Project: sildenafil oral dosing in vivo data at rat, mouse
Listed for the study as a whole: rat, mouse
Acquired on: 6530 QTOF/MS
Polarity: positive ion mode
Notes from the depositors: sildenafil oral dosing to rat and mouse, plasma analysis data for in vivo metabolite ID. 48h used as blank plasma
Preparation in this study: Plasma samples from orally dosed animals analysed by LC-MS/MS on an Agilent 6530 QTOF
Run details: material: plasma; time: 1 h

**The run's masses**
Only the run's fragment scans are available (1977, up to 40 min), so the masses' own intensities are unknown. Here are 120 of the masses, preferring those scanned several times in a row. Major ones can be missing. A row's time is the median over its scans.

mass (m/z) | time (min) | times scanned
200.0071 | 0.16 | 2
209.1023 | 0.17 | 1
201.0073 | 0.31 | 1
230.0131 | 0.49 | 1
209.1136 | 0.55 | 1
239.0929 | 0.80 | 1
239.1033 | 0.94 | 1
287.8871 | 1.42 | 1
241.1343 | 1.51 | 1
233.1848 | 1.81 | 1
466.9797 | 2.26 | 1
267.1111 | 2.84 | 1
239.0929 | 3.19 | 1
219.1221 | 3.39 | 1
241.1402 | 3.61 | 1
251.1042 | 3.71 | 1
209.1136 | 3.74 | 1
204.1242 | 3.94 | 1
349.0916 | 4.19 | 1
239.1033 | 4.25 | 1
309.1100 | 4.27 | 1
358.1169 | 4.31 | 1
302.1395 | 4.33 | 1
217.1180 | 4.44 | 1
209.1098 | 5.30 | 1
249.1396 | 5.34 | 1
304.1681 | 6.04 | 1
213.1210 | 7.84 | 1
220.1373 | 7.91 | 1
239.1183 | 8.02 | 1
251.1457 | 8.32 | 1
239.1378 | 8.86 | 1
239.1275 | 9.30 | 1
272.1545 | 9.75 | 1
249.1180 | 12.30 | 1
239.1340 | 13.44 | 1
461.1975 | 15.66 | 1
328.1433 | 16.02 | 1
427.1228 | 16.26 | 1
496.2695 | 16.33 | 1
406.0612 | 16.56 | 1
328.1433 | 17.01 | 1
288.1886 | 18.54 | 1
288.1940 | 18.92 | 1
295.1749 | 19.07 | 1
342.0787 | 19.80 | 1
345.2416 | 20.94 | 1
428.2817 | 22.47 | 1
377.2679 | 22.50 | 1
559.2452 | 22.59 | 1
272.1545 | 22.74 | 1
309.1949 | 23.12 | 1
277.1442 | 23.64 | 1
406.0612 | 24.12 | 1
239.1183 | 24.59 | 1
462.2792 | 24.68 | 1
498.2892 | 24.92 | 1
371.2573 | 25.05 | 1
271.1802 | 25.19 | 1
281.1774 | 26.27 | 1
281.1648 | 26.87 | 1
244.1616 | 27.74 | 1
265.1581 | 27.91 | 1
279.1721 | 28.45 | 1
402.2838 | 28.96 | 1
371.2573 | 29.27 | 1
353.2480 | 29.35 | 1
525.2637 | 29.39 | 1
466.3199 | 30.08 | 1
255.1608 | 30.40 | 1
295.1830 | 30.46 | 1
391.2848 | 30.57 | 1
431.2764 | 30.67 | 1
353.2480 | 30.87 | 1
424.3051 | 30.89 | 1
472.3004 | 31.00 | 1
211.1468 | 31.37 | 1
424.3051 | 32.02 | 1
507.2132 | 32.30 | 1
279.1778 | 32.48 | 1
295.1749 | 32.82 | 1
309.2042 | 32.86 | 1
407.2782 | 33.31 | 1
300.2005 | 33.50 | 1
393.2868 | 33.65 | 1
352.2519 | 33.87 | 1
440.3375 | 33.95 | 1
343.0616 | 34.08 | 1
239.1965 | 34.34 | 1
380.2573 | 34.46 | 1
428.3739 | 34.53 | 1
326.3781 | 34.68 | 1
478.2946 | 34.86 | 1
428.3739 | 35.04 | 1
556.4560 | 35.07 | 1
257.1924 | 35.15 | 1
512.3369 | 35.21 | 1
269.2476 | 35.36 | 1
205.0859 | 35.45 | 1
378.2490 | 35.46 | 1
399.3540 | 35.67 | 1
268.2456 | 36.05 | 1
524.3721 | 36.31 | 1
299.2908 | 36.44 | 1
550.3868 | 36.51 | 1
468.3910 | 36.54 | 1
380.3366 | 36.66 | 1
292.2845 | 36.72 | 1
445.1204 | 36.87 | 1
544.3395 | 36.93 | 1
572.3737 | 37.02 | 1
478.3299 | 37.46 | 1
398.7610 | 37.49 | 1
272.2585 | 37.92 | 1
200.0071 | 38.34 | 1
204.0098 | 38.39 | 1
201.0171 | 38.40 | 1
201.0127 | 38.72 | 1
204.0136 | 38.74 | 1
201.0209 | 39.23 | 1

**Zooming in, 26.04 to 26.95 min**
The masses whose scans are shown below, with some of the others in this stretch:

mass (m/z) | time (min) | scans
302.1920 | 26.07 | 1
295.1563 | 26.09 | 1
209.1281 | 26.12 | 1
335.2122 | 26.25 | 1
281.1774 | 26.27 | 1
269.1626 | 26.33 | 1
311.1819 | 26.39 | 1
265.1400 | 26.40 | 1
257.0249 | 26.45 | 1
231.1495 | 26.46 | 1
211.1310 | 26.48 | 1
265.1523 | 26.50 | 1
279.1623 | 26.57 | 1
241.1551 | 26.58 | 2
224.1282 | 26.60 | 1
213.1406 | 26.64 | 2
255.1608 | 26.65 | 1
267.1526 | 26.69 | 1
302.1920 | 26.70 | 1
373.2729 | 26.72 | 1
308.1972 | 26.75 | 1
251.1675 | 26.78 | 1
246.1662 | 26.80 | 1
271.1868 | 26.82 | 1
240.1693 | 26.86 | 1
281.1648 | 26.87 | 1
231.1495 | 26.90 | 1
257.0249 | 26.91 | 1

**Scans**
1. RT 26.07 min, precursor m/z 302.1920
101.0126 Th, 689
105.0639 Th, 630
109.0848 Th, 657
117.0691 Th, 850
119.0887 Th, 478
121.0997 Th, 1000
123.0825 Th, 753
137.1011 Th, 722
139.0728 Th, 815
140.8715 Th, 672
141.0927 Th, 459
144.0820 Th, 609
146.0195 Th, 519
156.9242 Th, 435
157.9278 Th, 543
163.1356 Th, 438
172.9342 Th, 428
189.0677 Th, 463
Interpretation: Not annotated.

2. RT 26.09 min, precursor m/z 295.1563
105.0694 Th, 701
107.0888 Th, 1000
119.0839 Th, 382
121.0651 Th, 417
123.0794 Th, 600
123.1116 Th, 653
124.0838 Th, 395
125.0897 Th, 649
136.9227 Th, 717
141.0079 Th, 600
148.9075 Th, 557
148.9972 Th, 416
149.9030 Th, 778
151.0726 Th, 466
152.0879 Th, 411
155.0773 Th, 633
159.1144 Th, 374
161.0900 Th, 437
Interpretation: By mass alone: 121.0651 C8H9O+, 105.0694 C8H9+.

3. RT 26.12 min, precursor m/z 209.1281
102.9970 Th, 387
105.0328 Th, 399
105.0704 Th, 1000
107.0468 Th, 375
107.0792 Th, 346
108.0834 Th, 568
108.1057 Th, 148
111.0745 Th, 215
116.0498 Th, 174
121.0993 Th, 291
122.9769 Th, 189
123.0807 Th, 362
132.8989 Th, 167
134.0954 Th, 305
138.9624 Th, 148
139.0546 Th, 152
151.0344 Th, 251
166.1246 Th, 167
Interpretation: Best ion formula, uncertain: C11H17N2O2+. Some main peaks are unassigned, so the spectrum may be mixed.

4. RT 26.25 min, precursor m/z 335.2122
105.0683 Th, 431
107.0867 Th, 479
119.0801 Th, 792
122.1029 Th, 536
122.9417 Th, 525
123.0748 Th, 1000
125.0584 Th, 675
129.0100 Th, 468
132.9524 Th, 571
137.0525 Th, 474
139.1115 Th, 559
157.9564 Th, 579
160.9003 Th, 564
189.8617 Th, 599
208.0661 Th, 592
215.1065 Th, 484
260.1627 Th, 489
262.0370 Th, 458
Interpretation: No annotation.

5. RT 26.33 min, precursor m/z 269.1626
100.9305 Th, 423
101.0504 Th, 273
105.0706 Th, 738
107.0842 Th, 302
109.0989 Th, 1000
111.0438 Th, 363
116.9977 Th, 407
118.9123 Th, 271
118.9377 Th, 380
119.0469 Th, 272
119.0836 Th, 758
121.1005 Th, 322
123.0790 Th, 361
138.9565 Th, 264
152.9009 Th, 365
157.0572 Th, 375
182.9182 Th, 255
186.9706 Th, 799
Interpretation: By mass alone: 105.0706 C8H9+.

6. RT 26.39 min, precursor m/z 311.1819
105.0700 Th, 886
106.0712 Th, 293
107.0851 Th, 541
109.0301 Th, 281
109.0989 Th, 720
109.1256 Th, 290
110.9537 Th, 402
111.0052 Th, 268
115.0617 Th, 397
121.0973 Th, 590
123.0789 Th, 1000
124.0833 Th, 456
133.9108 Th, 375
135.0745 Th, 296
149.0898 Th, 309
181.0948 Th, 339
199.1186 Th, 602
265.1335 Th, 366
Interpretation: By mass alone: 121.0973 C4H13N2O2+, 107.0851 C8H11+, 105.0700 C8H9+.

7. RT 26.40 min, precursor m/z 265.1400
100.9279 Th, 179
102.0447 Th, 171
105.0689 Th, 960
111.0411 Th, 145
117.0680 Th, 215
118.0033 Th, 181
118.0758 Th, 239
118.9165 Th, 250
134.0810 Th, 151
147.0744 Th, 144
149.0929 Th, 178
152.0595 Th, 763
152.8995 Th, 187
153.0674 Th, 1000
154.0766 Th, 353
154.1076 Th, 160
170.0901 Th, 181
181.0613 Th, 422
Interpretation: By mass alone: 134.0810 C5H12NO3+.

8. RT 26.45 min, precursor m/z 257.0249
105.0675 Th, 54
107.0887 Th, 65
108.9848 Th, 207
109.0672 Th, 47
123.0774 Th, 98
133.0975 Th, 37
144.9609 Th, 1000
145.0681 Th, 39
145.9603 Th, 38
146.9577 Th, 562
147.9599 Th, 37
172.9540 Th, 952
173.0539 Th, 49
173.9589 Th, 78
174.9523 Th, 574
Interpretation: Likely inorganic or metal-containing ion.

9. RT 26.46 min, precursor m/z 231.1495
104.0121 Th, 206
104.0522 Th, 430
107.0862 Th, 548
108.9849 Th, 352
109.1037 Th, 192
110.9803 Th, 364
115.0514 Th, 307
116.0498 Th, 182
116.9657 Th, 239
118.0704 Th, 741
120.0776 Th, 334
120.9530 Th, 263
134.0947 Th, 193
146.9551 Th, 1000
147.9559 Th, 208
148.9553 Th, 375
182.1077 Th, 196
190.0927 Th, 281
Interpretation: By mass alone: 116.0498 C8H6N+, 107.0862 C8H11+.

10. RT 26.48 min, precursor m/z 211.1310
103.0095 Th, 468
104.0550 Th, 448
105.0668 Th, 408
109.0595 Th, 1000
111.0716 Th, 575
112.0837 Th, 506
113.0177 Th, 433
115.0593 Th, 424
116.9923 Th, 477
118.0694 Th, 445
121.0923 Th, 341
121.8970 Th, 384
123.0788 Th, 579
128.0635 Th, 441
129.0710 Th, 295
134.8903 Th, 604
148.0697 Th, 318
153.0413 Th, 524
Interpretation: No confident match or formula.

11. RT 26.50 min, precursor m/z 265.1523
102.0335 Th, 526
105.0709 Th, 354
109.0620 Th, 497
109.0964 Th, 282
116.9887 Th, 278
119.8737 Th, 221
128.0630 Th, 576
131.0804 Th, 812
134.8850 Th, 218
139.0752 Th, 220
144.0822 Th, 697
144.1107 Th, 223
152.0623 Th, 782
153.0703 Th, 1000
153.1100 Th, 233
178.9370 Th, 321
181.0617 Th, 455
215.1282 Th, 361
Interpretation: No annotation.

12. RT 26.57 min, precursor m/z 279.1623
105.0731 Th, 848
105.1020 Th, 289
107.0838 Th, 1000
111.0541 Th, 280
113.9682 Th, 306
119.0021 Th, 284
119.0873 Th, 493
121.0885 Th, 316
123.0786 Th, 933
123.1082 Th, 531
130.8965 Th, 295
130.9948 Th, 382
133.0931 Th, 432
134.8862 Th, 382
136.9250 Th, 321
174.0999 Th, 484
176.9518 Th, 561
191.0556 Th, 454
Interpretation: By mass alone: 105.1020 C4H13N2O+.

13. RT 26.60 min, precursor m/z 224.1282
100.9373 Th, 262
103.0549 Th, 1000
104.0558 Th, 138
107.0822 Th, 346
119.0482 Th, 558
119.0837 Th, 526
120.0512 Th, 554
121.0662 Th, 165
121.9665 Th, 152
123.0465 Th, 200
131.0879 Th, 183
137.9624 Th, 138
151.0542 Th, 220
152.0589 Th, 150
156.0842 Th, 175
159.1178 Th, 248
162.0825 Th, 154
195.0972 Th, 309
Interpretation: Best ion formula, uncertain: C12H18NO3+. Some main peaks are unassigned, so the spectrum may be mixed.

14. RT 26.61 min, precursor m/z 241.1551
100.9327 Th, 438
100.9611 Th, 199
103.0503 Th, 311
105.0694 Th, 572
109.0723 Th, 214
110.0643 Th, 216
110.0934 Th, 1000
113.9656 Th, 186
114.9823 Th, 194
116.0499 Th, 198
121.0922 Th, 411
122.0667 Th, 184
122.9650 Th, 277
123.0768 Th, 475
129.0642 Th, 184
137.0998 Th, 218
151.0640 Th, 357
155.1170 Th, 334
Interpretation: Best ion formula, uncertain: C12H21N2O3+. Some main peaks are unassigned, so the spectrum may be mixed.

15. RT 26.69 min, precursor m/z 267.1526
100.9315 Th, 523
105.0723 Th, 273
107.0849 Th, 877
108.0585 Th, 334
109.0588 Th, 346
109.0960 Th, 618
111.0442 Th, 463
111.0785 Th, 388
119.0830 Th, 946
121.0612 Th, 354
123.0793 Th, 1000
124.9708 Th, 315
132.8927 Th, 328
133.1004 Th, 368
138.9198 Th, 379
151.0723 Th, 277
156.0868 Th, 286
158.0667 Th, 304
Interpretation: By mass alone: 107.0849 C8H11+.

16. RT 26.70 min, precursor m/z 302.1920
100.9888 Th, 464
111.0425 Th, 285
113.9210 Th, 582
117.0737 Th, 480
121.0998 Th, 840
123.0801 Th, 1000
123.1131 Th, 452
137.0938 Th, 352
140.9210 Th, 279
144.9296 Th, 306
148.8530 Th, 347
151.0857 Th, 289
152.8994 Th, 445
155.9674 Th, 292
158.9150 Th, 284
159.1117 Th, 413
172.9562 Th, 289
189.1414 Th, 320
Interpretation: No annotation.

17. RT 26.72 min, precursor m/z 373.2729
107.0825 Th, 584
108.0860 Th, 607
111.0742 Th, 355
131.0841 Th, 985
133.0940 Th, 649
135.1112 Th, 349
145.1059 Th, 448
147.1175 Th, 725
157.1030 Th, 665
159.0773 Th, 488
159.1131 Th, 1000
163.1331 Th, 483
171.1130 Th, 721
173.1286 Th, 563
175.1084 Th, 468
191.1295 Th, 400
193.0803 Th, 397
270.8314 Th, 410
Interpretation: By mass alone: 163.1331 C8H19O3+, 159.1131 C7H15N2O2+, 147.1175 C11H15+.

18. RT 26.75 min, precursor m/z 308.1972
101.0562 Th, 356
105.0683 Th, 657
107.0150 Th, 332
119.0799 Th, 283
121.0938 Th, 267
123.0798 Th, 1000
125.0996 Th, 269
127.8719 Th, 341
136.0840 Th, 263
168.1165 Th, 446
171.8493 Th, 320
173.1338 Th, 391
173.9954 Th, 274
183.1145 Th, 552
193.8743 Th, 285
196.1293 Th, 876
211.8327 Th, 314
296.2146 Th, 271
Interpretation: Best ion formula, uncertain: C16H26N3O3+. Some main peaks are unassigned, so the spectrum may be mixed.

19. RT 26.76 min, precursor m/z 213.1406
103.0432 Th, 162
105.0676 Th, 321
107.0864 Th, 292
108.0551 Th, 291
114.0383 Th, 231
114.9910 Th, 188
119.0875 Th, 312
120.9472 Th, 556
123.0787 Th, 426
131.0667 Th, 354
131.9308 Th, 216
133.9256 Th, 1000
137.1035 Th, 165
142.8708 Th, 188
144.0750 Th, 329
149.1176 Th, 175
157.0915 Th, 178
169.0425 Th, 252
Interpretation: By mass alone: 107.0864 C8H11+.

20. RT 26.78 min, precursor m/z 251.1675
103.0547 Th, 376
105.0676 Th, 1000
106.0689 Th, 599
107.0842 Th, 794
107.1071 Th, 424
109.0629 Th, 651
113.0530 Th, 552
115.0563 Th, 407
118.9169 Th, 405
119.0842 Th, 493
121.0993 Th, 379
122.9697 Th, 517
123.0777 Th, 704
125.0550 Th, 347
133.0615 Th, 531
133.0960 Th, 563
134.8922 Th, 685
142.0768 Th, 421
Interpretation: No confident match or formula.

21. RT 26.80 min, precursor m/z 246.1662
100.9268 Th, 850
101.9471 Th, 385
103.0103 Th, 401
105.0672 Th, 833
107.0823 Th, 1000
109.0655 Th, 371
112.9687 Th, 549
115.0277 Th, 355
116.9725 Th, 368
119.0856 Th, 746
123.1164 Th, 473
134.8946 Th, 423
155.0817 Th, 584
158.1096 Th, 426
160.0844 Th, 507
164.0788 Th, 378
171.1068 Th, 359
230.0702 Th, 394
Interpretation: No confident match or formula.

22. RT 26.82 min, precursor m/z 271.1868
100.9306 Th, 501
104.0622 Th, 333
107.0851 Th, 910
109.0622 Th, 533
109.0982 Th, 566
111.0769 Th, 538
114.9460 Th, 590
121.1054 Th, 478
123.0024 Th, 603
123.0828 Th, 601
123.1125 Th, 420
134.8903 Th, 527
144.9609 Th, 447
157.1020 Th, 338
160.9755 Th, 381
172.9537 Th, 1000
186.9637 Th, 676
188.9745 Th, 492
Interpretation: Unassigned.

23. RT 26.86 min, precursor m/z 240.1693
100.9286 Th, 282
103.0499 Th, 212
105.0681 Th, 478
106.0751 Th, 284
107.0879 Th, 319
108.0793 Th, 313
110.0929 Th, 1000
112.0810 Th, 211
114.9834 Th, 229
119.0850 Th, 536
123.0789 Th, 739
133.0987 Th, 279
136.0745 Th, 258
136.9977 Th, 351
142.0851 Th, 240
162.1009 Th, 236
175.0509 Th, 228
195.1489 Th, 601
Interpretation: Neutral losses: CH3NO to 195.1489. By mass alone: 119.0850 C9H11+, 103.0499 C3H7N2O2+.

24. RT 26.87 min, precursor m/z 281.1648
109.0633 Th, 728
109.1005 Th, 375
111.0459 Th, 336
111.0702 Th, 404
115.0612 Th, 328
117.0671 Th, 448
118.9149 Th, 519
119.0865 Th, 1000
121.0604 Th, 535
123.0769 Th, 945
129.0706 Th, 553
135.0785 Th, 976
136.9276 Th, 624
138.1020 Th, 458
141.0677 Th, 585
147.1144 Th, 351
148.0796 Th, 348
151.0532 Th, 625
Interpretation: Best ion formula, uncertain: C18H21N2O+. Some main peaks are unassigned, so the spectrum may be mixed.

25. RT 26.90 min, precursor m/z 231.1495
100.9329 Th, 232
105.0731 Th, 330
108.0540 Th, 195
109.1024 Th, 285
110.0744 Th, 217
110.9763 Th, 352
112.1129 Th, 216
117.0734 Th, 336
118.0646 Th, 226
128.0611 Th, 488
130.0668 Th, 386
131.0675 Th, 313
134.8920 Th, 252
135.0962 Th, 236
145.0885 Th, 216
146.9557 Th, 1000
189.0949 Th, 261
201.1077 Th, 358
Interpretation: Best ion formula, uncertain: C14H19N2O+. Some main peaks are unassigned, so the spectrum may be mixed.

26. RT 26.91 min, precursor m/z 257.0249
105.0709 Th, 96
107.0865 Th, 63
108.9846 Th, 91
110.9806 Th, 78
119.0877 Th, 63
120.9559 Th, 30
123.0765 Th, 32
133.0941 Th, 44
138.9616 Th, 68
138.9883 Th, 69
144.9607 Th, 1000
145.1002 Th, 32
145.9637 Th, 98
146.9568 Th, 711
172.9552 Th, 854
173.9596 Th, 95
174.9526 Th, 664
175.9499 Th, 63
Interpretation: Likely inorganic or metal-containing ion.

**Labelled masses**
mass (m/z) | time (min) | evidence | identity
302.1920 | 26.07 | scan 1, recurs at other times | unknown (perhaps background, or a peak's tail)
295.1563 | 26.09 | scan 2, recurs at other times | unknown (perhaps background, or a peak's tail)
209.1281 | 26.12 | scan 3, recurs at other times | tentatively C11H17N2O2+ (the spectrum may be mixed) (perhaps background, or a peak's tail)
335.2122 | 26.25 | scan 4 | unknown
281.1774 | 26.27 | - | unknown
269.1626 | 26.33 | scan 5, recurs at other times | unknown (perhaps background, or a peak's tail)
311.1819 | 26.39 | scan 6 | unknown
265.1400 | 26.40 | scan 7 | unknown
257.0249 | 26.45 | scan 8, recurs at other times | probably an inorganic or metal-containing ion (perhaps background, or a peak's tail)
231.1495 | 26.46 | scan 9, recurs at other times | unknown (perhaps background, or a peak's tail)
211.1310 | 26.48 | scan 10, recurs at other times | unknown (perhaps background, or a peak's tail)
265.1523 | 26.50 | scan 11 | unknown
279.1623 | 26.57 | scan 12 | unknown
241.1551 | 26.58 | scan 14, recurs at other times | tentatively C12H21N2O3+ (the spectrum may be mixed) (perhaps background, or a peak's tail)
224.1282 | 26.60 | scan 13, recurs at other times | tentatively C12H18NO3+ (the spectrum may be mixed) (perhaps background, or a peak's tail)
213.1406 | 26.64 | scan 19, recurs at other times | unknown (perhaps background, or a peak's tail)
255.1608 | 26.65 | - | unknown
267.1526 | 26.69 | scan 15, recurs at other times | unknown (perhaps background, or a peak's tail)
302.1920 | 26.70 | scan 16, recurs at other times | unknown (perhaps background, or a peak's tail)
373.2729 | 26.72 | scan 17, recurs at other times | unknown (perhaps background, or a peak's tail)
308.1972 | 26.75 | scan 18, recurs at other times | tentatively C16H26N3O3+ (the spectrum may be mixed) (perhaps background, or a peak's tail)
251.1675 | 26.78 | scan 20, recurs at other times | unknown (perhaps background, or a peak's tail)
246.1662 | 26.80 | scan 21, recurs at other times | unknown (perhaps background, or a peak's tail)
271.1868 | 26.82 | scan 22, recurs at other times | unknown (perhaps background, or a peak's tail)
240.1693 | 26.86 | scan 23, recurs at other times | unknown (perhaps background, or a peak's tail)
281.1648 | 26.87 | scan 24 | tentatively C18H21N2O+ (the spectrum may be mixed)
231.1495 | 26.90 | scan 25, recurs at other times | tentatively C14H19N2O+ (the spectrum may be mixed) (perhaps background, or a peak's tail)
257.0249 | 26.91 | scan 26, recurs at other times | probably an inorganic or metal-containing ion (perhaps background, or a peak's tail)